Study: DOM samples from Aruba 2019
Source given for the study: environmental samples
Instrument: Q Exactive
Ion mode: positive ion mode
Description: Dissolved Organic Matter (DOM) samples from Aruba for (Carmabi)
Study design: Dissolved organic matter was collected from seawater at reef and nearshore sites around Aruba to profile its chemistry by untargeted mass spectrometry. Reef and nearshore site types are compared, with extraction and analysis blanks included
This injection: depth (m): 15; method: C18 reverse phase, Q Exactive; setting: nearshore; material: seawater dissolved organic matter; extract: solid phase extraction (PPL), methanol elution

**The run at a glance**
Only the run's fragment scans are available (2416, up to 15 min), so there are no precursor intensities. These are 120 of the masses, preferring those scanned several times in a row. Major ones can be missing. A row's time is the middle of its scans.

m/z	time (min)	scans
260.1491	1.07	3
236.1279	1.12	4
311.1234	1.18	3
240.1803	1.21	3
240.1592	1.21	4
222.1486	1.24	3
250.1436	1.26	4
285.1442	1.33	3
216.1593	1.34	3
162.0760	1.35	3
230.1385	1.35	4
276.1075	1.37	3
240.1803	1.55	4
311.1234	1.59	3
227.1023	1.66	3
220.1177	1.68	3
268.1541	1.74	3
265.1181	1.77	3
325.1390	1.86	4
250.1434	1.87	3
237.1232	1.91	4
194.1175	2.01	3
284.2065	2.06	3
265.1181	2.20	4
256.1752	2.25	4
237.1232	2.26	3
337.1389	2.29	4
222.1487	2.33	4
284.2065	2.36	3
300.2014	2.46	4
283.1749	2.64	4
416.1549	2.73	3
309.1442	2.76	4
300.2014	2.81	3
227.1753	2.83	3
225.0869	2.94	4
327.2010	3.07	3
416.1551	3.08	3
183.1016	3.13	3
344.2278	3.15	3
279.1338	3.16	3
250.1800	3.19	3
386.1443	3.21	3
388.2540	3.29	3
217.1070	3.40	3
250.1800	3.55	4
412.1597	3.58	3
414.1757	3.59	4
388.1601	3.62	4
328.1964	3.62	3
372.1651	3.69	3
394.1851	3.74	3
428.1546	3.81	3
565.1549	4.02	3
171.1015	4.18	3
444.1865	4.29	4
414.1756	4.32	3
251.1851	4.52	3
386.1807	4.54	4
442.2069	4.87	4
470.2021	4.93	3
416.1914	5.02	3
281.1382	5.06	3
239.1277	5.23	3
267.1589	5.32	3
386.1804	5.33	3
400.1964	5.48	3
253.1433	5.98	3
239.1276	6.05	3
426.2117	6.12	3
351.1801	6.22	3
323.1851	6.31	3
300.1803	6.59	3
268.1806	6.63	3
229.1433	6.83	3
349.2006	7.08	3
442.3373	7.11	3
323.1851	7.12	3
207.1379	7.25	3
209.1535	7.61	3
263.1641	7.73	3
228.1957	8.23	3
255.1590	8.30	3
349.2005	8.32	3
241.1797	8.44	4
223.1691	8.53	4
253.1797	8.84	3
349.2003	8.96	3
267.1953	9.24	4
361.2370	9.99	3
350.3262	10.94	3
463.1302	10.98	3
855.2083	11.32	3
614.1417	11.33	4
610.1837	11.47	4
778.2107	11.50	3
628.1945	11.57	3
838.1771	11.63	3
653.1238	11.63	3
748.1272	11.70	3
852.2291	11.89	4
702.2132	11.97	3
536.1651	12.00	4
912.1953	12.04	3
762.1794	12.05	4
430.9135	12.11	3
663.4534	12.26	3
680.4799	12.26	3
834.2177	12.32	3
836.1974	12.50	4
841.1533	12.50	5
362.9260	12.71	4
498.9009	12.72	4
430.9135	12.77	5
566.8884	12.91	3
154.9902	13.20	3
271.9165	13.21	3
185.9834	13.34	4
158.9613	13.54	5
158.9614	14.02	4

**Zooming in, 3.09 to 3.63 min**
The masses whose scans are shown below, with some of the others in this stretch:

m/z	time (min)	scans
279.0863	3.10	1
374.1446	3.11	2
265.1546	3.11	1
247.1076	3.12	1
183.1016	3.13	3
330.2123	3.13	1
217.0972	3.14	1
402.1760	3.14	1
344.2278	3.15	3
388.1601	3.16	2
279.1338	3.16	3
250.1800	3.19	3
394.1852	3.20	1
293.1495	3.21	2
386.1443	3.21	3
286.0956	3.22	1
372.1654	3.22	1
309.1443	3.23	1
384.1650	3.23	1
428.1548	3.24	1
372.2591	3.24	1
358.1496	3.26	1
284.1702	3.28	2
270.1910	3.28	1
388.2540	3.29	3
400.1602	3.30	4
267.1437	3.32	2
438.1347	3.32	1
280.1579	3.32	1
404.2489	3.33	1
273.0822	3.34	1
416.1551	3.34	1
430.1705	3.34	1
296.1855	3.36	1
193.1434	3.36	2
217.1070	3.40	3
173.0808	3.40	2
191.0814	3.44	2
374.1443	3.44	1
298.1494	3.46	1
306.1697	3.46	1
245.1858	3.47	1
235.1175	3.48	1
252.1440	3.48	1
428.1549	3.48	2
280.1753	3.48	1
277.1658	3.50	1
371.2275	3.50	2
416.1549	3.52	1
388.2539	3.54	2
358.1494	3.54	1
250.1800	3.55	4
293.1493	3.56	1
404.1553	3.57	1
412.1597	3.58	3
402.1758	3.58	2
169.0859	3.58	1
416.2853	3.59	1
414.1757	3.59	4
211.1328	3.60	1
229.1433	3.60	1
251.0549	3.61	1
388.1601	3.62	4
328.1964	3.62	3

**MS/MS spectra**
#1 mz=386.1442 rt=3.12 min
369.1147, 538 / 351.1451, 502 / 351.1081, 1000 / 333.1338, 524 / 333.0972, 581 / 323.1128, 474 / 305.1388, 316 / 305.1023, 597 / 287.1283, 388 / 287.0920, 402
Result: Ion C17H24NO9+, likely [M+NH4]+ of C17H20O9; structure open.
Assigned peaks: 287.0920 C16H15O5+ | 305.1023 C16H17O6+ | 323.1128 C16H19O7+ (loss of CH5NO2) | 333.0972 C17H17O7+ (loss of 2 H2O + NH3) | 351.1081 C17H19O8+ (loss of H2O + NH3)

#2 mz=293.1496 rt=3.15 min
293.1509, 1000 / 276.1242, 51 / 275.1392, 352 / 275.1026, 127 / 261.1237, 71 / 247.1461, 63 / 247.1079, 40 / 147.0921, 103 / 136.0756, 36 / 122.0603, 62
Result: Composition C15H21N2O4+; not identified further.
Assigned peaks: 122.0603 C7H8NO+ | 136.0756 C8H10NO+ | 147.0921 C9H11N2+ | 247.1079 C13H15N2O3+ (loss of C2H6O) | 261.1237 C14H17N2O3+ (loss of CH4O) | 275.1392 C15H19N2O3+ (loss of H2O) | 276.1242 C15H18NO4+ (loss of NH3) | 293.1509 C15H21N2O4+ (precursor)

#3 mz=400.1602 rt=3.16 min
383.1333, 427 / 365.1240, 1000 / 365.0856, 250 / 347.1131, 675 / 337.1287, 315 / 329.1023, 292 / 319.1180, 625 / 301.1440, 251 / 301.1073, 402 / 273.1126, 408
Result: Ion C18H26NO9+, likely [M+NH4]+ of C18H22O9; structure open.
Assigned peaks: 273.1126 C16H17O4+ | 301.1073 C17H17O5+ | 319.1180 C17H19O6+ | 329.1023 C18H17O6+ | 337.1287 C17H21O7+ (loss of CH5NO2) | 347.1131 C18H19O7+ (loss of 2 H2O + NH3) | 365.1240 C18H21O8+ (loss of H2O + NH3) | 383.1333 C18H23O9+ (loss of NH3)

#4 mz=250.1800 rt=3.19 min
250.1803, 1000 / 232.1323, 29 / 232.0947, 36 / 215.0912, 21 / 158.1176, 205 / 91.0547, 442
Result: Ion C15H24NO2+, likely [M]+ of C15H24NO2; structure open.
Assigned peaks: 91.0547 C7H7+ | 158.1176 C8H16NO2+ (loss of C7H8) | 250.1803 C15H24NO2+ (precursor)
Structure candidates, most likely first: 0.21 C[N+](C)(CCCCCC(=O)O)Cc1ccccc1 as [M]+ (in silico) | 0.03 8-(benzylamino)octanoic acid, O=C(O)CCCCCCCNCc1ccccc1 as [M+H]+ | 0.76 other

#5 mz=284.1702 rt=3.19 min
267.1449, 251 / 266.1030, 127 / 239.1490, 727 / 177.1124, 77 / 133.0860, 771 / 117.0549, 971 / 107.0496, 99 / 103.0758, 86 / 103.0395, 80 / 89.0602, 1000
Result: Ion C11H26NO7+, likely [M+NH4]+ of C11H22O7; structure open.
Assigned peaks: 89.0602 C4H9O2+ | 103.0395 C4H7O3+ | 103.0758 C5H11O2+ | 107.0496 C7H7O+ | 117.0549 C5H9O3+ | 133.0860 C6H13O3+ | 177.1124 C8H17O4+ | 239.1490 C10H23O6+ (loss of CH3NO) | 267.1449 C11H23O7+ (loss of NH3)
Structure candidates for C11H22O7 [M+NH4]+, most likely first: 0.10 O=COCCOCCOCCOCCOCCO (in silico) | 0.04 COC(=O)COCCOCCOCCOCCO | 0.86 other

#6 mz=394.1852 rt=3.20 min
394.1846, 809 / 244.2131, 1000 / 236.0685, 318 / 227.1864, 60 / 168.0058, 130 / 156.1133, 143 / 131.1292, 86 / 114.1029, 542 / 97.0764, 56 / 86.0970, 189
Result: By mass alone: 156.1133 C7H14N3O+, 131.1292 C5H15N4+, 114.1029 C5H12N3+, 97.0764 C5H9N2+, 86.0970 C5H12N+. Possible markers: 86.0970 (leucine or isoleucine immonium).

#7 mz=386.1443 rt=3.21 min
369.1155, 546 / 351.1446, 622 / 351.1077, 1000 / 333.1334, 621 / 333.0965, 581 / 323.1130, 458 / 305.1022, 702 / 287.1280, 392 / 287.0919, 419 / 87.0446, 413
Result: Ion C17H24NO9+, likely [M+NH4]+ of C17H20O9; structure open.
Assigned peaks: 87.0446 C4H7O2+ | 287.0919 C16H15O5+ | 305.1022 C16H17O6+ | 323.1130 C16H19O7+ (loss of CH5NO2) | 333.0965 C17H17O7+ (loss of 2 H2O + NH3) | 351.1077 C17H19O8+ (loss of H2O + NH3)

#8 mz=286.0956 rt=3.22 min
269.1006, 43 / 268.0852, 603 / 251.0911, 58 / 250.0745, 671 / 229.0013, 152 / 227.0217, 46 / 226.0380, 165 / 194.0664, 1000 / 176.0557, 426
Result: Candidate ion formulas, none certain: C9H20NO7S+ 0.68. If right, neutral C9H19NO7S, [M+H]+. If C9H20NO7S+: fragment formulas: 268.0852 C9H18NO6S+, 250.0745 C9H16NO5S+, 227.0217 C6H11O7S+, 226.0380 C6H12NO6S+, 194.0664 C6H12NO6+, 176.0557 C6H10NO5+. Losses from the precursor: H2O to 268.0852, 2 H2O to 250.0745.

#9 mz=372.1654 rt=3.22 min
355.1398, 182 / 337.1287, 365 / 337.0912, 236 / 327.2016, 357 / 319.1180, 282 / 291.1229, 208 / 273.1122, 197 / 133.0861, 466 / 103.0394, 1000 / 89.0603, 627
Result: Ion C17H26NO8+, likely [M+NH4]+ of C17H22O8; structure open.
Assigned peaks: 89.0603 C4H9O2+ | 103.0394 C4H7O3+ | 133.0861 C6H13O3+ | 273.1122 C16H17O4+ | 291.1229 C16H19O5+ | 319.1180 C17H19O6+ (loss of 2 H2O + NH3) | 337.1287 C17H21O7+ (loss of H2O + NH3) | 355.1398 C17H23O8+ (loss of NH3)

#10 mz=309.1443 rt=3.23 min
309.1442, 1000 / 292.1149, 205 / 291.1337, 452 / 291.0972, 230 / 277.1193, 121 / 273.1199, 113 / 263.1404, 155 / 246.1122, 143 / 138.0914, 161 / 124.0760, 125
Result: Composition C15H21N2O5+; not identified further.
Assigned peaks: 124.0760 C7H10NO+ | 138.0914 C8H12NO+ | 246.1122 C14H16NO3+ (loss of CH5NO2) | 263.1404 C14H19N2O3+ (loss of CH2O2) | 277.1193 C14H17N2O4+ (loss of CH4O) | 291.1337 C15H19N2O4+ (loss of H2O) | 309.1442 C15H21N2O5+ (precursor)

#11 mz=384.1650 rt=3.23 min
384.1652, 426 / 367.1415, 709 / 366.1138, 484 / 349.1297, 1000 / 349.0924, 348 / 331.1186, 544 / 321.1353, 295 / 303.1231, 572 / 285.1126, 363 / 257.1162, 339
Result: Ion C18H26NO8+, likely [M+NH4]+ of C18H22O8; structure open.
Assigned peaks: 285.1126 C17H17O4+ | 303.1231 C17H19O5+ | 331.1186 C18H19O6+ (loss of 2 H2O + NH3) | 349.1297 C18H21O7+ (loss of H2O + NH3) | 384.1652 C18H26NO8+ (precursor)

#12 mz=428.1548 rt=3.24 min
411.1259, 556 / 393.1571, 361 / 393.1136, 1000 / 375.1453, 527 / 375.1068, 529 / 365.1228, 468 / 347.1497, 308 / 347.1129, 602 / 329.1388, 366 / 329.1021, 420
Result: Ion C19H26NO10+, likely [M+NH4]+ of C19H22O10; structure open.
Assigned peaks: 329.1021 C18H17O6+ | 347.1129 C18H19O7+ | 365.1228 C18H21O8+ (loss of CH5NO2)

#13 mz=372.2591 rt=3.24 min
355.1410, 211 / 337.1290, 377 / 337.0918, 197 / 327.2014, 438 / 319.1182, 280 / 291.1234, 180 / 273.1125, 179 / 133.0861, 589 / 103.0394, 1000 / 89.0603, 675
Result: Ion C16H38NO8+, likely [M+NH4]+ of C16H34O8; structure open. Class: Organooxygen compounds.
Assigned peaks: 89.0603 C4H9O2+ | 103.0394 C4H7O3+ | 133.0861 C6H13O3+ | 327.2014 C14H31O8+ (loss of C2H7N)

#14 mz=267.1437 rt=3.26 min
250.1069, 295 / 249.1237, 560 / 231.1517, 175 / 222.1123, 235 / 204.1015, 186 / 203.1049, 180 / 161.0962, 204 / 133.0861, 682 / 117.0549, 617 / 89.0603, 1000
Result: Elutes with scan 5, and the two masses fit one molecule, C11H22O7, as [M+NH4]+ there and [M+H]+ here. Without that clue: Candidate ion formulas, none certain: C11H23O7+ 0.40. By mass alone: 133.0861 C6H13O3+, 117.0549 C5H9O3+, 89.0603 C4H9O2+. Possible markers: 133.0861 (polyethylene glycol unit), 89.0603 (polyethylene glycol unit).

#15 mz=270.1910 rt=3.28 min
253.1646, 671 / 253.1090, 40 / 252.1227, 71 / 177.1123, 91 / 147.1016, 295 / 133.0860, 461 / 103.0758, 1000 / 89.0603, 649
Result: 2,5,8,11,14-Pentaoxahexadecan-16-ol, COCCOCCOCCOCCOCCO; C11H24O6, [M+NH4]+. No standard was run. Class: Organooxygen compounds.
Assigned peaks: 89.0603 C4H9O2+ | 103.0758 C5H11O2+ (*CCOCCOC) | 133.0860 C6H13O3+ | 147.1016 C7H15O3+ (*CCOCCOCCOC) | 177.1123 C8H17O4+ | 253.1646 C11H25O6+ (loss of NH3)
Structure candidates for C11H24O6 [M+NH4]+, most likely first: 0.94 2,5,8,11,14-Pentaoxahexadecan-16-ol, COCCOCCOCCOCCOCCO | 0.06 other

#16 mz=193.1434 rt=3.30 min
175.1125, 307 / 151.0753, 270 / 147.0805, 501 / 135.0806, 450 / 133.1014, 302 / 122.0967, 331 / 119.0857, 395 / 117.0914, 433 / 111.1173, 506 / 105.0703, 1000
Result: By mass alone: 122.0967 C8H12N+, 117.0914 C6H13O2+.

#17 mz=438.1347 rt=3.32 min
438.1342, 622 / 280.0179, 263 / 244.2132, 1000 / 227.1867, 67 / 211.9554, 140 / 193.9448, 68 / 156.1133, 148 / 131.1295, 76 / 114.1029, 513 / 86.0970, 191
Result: By mass alone: 156.1133 C7H14N3O+, 131.1295 C5H15N4+, 114.1029 C5H12N3+, 86.0970 C5H12N+. Possible markers: 86.0970 (leucine or isoleucine immonium).

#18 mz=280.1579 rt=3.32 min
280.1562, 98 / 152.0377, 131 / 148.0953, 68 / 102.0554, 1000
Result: Candidate ion formulas, none certain: C12H26NO4S+ 0.27. By mass alone: 102.0554 C4H8NO2+.

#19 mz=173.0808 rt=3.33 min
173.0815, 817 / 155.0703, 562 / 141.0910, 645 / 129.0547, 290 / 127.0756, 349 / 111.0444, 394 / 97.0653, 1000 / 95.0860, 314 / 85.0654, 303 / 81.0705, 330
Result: Composition C8H13O4+; not identified further. May be an in-source fragment.
Assigned peaks: 81.0705 C6H9+ (loss of C2H4O4) | 85.0654 C5H9O+ (loss of C3H4O3) | 95.0860 C7H11+ (loss of CH2O4) | 97.0653 C6H9O+ (loss of C2H4O3) | 111.0444 C6H7O2+ (loss of C2H6O2) | 127.0756 C7H11O2+ (loss of CH2O2) | 129.0547 C6H9O3+ (loss of C2H4O) | 155.0703 C8H11O3+ (loss of H2O) | 173.0815 C8H13O4+ (precursor)

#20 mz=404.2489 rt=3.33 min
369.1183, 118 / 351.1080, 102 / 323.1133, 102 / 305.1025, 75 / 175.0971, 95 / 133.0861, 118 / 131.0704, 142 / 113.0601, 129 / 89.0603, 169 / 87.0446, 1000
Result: Ion formula probably C16H38NO10+. Another ion of the same compound would help confirm this.
Assigned peaks: 87.0446 C4H7O2+ | 89.0603 C4H9O2+ | 113.0601 C6H9O2+ | 131.0704 C6H11O3+ | 133.0861 C6H13O3+ | 175.0971 C8H15O4+

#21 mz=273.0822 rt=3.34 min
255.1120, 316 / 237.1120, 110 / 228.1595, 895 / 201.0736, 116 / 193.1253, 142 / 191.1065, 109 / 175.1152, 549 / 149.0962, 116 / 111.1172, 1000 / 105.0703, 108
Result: Losses from the precursor: SO3 to 193.1253.

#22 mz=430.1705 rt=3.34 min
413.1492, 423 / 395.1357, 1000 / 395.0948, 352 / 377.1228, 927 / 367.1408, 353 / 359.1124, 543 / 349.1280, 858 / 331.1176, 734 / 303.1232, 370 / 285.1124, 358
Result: Ion C19H28NO10+, likely [M+NH4]+ of C19H24O10; structure open.
Assigned peaks: 285.1124 C17H17O4+ | 303.1232 C17H19O5+ | 331.1176 C18H19O6+ | 349.1280 C18H21O7+ | 359.1124 C19H19O7+ | 377.1228 C19H21O8+ (loss of 2 H2O + NH3)

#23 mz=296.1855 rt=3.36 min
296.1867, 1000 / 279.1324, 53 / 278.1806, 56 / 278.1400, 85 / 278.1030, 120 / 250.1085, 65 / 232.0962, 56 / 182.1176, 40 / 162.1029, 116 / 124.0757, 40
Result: Ion formula probably C16H26NO4+.

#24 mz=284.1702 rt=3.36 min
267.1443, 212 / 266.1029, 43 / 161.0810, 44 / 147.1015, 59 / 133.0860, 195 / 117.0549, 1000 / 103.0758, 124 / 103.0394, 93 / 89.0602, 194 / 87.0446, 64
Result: [M+NH4]+ of C11H22O7; best candidate, uncertain: COC(=O)COCCOCCOCCOCCO.
Assigned peaks: 87.0446 C4H7O2+ | 89.0602 C4H9O2+ | 103.0394 C4H7O3+ | 103.0758 C5H11O2+ | 117.0549 C5H9O3+ | 133.0860 C6H13O3+ | 147.1015 C7H15O3+ | 267.1443 C11H23O7+ (loss of NH3)
Structure candidates for C11H22O7 [M+NH4]+, most likely first: 0.67 COC(=O)COCCOCCOCCOCCO | 0.33 other

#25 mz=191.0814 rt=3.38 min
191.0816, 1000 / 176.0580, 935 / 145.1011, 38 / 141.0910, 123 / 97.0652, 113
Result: Composition C10H11N2O2+; not identified further.
Assigned peaks: 97.0652 C6H9O+ (loss of C4H2N2O) | 176.0580 C9H8N2O2+• | 191.0816 C10H11N2O2+ (precursor)

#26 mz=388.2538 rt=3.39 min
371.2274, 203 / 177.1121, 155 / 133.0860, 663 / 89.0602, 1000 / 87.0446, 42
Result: Octaethylene glycol, OCCOCCOCCOCCOCCOCCOCCOCCO; C16H34O9, [M+NH4]+. No standard was run.
Assigned peaks: 87.0446 C4H7O2+ | 89.0602 C4H9O2+ (*CCOCCO) | 133.0860 C6H13O3+ (*CCOCCOCCO) | 177.1121 C8H17O4+ (*CCOCCOCCOCCO) | 371.2274 C16H35O9+ (loss of NH3)
Structure candidates for C16H34O9 [M+NH4]+, most likely first: 0.90 Octaethylene glycol, OCCOCCOCCOCCOCCOCCOCCOCCO | 0.10 other

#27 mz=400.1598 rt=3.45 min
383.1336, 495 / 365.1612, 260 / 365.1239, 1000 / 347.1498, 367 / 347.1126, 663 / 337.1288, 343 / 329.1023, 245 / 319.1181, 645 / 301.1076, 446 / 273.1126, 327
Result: Ion C18H26NO9+, likely [M+NH4]+ of C18H22O9; structure open.
Assigned peaks: 273.1126 C16H17O4+ | 301.1076 C17H17O5+ | 319.1181 C17H19O6+ | 329.1023 C18H17O6+ | 337.1288 C17H21O7+ (loss of CH5NO2) | 347.1126 C18H19O7+ (loss of 2 H2O + NH3) | 365.1239 C18H21O8+ (loss of H2O + NH3) | 383.1336 C18H23O9+ (loss of NH3)

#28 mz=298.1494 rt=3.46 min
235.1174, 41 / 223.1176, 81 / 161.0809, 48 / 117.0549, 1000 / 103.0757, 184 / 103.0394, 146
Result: [M+NH4]+ of C11H20O8; best candidate, uncertain: COC(=O)COCCOCCOCCOCC(=O)O.
Assigned peaks: 103.0394 C4H7O3+ | 103.0757 C5H11O2+ | 117.0549 C5H9O3+ | 161.0809 C7H13O4+ | 223.1176 C9H19O6+ (loss of C2H5NO2) | 235.1174 C10H19O6+ (loss of CH5NO2)
Structure candidates for C11H20O8 [M+NH4]+, most likely first: 0.57 COC(=O)COCCOCCOCCOCC(=O)O | 0.43 other

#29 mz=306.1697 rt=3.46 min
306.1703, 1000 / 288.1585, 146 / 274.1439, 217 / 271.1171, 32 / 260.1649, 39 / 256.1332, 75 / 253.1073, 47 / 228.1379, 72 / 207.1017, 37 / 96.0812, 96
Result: Ion C17H24NO4+, likely [M+H]+ of C17H23NO4; structure open.
Assigned peaks: 96.0812 C6H10N+ | 207.1017 C12H15O3+ (loss of C5H9NO) | 228.1379 C15H18NO+ (loss of C2H6O3) | 256.1332 C16H18NO2+ | 260.1649 C16H22NO2+ (loss of CH2O2) | 274.1439 C16H20NO3+ (loss of CH4O) | 306.1703 C17H24NO4+ (precursor)

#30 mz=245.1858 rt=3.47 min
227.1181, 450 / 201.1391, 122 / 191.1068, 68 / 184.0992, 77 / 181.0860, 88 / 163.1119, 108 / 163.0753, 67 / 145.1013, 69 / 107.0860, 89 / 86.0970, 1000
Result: Ion C12H25N2O3+, likely [M+H]+ of C12H24N2O3; structure open. Class: Carboxylic acids and derivatives.
Assigned peaks: 86.0970 C5H12N+ | 107.0860 C8H11+ | 145.1013 C11H13+ | 163.1119 C11H15O+

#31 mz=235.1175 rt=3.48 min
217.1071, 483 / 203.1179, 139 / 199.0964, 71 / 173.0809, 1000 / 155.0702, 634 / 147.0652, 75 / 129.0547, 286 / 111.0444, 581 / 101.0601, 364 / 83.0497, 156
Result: [M+H]+ of C10H18O6; best candidate, uncertain: 6-[2-(2-hydroxyethoxy)ethoxy]-6-oxohexanoic acid, O=C(O)CCCCC(=O)OCCOCCO. Class: Hydroxy acids and derivatives.
Assigned peaks: 83.0497 C5H7O+ | 101.0601 C5H9O2+ | 111.0444 C6H7O2+ | 129.0547 C6H9O3+ | 147.0652 C6H11O4+ (loss of C4H8O2) | 155.0702 C8H11O3+ | 173.0809 C8H13O4+ (loss of C2H6O2) | 199.0964 C10H15O4+ (loss of 2 H2O) | 217.1071 C10H17O5+ (loss of H2O)
Structure candidates for C10H18O6 [M+H]+, most likely first: 0.53 6-[2-(2-hydroxyethoxy)ethoxy]-6-oxohexanoic acid, O=C(O)CCCCC(=O)OCCOCCO | 0.18 bis(2-hydroxyethyl) hexanedioate, O=C(CCCCC(=O)OCCO)OCCO | 0.29 other

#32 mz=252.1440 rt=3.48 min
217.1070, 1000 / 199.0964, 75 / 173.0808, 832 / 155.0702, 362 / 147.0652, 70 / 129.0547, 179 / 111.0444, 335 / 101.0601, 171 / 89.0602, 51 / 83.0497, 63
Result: Appears at about the same time as scan 31, and together they fit one molecule, C10H18O6, as [M+H]+ there and [M+NH4]+ here. [M+NH4]+ of C10H18O6; best candidate, uncertain: 6-[2-(2-hydroxyethoxy)ethoxy]-6-oxohexanoic acid, O=C(O)CCCCC(=O)OCCOCCO.
Assigned peaks: 83.0497 C5H7O+ | 89.0602 C4H9O2+ | 101.0601 C5H9O2+ | 111.0444 C6H7O2+ | 129.0547 C6H9O3+ | 147.0652 C6H11O4+ | 155.0702 C8H11O3+ | 173.0808 C8H13O4+ | 199.0964 C10H15O4+ (loss of 2 H2O + NH3) | 217.1070 C10H17O5+ (loss of H2O + NH3)
Structure candidates for C10H18O6 [M+NH4]+, most likely first: 0.64 6-[2-(2-hydroxyethoxy)ethoxy]-6-oxohexanoic acid, O=C(O)CCCCC(=O)OCCOCCO | 0.15 bis(2-hydroxyethyl) hexanedioate, O=C(CCCCC(=O)OCCO)OCCO | 0.21 other

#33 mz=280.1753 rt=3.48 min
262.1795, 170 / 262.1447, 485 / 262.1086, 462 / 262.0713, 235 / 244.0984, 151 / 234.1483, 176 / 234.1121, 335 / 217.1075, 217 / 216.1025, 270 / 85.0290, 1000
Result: Ion formula probably C12H26NO6+. Another ion of the same compound would help confirm this.

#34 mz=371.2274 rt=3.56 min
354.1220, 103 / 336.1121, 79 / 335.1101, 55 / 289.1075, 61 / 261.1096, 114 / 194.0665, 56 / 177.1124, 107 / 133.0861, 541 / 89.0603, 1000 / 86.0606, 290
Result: [M+H]+ of C16H34O9; best candidate, uncertain: Octaethylene glycol, OCCOCCOCCOCCOCCOCCOCCOCCO.
Assigned peaks: 89.0603 C4H9O2+ | 133.0861 C6H13O3+ | 177.1124 C8H17O4+
Structure candidates for C16H34O9 [M+H]+, most likely first: 0.63 Octaethylene glycol, OCCOCCOCCOCCOCCOCCOCCOCCO | 0.37 other

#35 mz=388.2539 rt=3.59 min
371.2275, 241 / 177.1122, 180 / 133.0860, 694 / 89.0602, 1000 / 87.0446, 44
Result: Comes out with scan 34, and the two masses fit one molecule, C16H34O9, as [M+H]+ there and [M+NH4]+ here. Octaethylene glycol, OCCOCCOCCOCCOCCOCCOCCOCCO; C16H34O9, [M+NH4]+. No standard was run.
Assigned peaks: 87.0446 C4H7O2+ | 89.0602 C4H9O2+ (*CCOCCO) | 133.0860 C6H13O3+ (*CCOCCOCCO) | 177.1122 C8H17O4+ (*CCOCCOCCOCCO) | 371.2275 C16H35O9+ (loss of NH3)
Structure candidates for C16H34O9 [M+NH4]+, most likely first: 0.91 Octaethylene glycol, OCCOCCOCCOCCOCCOCCOCCOCCO | 0.09 other

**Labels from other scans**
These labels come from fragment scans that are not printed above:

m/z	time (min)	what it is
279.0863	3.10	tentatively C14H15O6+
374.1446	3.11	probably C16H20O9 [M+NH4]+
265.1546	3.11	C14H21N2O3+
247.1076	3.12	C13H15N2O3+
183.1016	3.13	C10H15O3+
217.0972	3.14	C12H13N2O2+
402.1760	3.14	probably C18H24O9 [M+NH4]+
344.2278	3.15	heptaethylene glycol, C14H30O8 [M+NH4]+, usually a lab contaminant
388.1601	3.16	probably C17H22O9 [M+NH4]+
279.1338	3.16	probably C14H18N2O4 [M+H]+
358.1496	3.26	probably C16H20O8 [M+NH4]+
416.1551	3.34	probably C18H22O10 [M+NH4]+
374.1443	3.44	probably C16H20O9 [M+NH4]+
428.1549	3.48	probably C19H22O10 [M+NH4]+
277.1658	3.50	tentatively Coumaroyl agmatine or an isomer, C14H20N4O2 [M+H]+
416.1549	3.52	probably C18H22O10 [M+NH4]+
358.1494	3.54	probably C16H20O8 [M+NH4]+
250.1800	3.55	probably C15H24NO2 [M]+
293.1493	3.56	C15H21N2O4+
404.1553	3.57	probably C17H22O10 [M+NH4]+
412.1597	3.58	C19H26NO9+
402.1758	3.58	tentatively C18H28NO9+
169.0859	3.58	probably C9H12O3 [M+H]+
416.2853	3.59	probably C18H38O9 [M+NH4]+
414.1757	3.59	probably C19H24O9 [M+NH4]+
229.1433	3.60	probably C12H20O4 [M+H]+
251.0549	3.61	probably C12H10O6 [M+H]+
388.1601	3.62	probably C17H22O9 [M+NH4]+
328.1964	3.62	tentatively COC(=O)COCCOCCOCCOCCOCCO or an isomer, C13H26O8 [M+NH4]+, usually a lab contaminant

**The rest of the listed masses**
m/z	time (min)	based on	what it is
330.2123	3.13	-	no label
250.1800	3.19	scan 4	probably C15H24NO2 [M]+
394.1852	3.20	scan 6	no label
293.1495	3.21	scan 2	C15H21N2O4+
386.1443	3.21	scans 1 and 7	probably C17H20O9 [M+NH4]+
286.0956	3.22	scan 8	no label
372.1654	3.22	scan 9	probably C17H22O8 [M+NH4]+
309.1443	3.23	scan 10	C15H21N2O5+
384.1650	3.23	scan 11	probably C18H22O8 [M+NH4]+
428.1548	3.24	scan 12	probably C19H22O10 [M+NH4]+
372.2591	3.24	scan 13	probably C16H34O8 [M+NH4]+
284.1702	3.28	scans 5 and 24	tentatively COC(=O)COCCOCCOCCOCCO, C11H22O7 [M+NH4]+, usually a lab contaminant
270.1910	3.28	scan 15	2,5,8,11,14-Pentaoxahexadecan-16-ol, C11H24O6 [M+NH4]+, usually a lab contaminant
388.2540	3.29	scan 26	Octaethylene glycol, C16H34O9 [M+NH4]+, usually a lab contaminant
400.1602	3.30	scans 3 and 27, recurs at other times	probably C18H22O9 [M+NH4]+ (perhaps background, or a peak's tail)
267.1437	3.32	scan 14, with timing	probably [M+H]+ of the molecule that gives 284.1702 (tentatively COC(=O)COCCOCCOCCOCCO), usually a lab contaminant
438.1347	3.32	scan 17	no label
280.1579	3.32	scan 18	no label
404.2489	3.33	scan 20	tentatively C16H38NO10+
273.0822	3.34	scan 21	no label
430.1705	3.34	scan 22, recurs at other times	probably C19H24O10 [M+NH4]+ (perhaps background, or a peak's tail)
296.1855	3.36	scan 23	tentatively C16H26NO4+
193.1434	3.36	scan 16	no label
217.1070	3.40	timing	probably [M+H-H2O]+ of the molecule that gives 235.1175 (C10H18O6), usually a lab contaminant
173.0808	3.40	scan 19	C8H13O4+
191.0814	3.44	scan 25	C10H11N2O2+
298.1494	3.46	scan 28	tentatively COC(=O)COCCOCCOCCOCC(=O)O, C11H20O8 [M+NH4]+, usually a lab contaminant
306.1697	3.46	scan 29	probably C17H23NO4 [M+H]+
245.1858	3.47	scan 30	probably C12H24N2O3 [M+H]+
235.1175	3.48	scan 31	tentatively 6-[2-(2-hydroxyethoxy)ethoxy]-6-oxohexanoic acid, C10H18O6 [M+H]+, usually a lab contaminant
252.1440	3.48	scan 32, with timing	probably [M+NH4]+ of the molecule that gives 235.1175 (C10H18O6), usually a lab contaminant
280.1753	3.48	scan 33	tentatively C12H26NO6+
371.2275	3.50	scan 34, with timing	probably [M+H]+ of the molecule that gives 388.2539 (Octaethylene glycol), usually a lab contaminant
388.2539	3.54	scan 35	Octaethylene glycol, C16H34O9 [M+NH4]+, usually a lab contaminant
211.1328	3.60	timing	probably [M+H-H2O]+ of the molecule that gives 229.1433 (C12H20O4)

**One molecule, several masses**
- At 3.28 min, 2 masses probably come from one molecule, tentatively COC(=O)COCCOCCOCCOCCO (C11H22O7), usually a lab contaminant: 284.1702 [M+NH4]+ and 267.1437 [M+H]+.
- At 3.48 min, 3 masses probably come from one molecule, tentatively 6-[2-(2-hydroxyethoxy)ethoxy]-6-oxohexanoic acid (C10H18O6), usually a lab contaminant: 235.1175 [M+H]+, 252.1440 [M+NH4]+ and 217.1070 [M+H-H2O]+.
- At 3.54 min, 2 masses probably come from one molecule, Octaethylene glycol (C16H34O9), usually a lab contaminant: 388.2539 [M+NH4]+ and 371.2275 [M+H]+.
- At 3.60 min, 2 masses probably come from one molecule, C12H20O4: 229.1433 [M+H]+ and 211.1328 [M+H-H2O]+.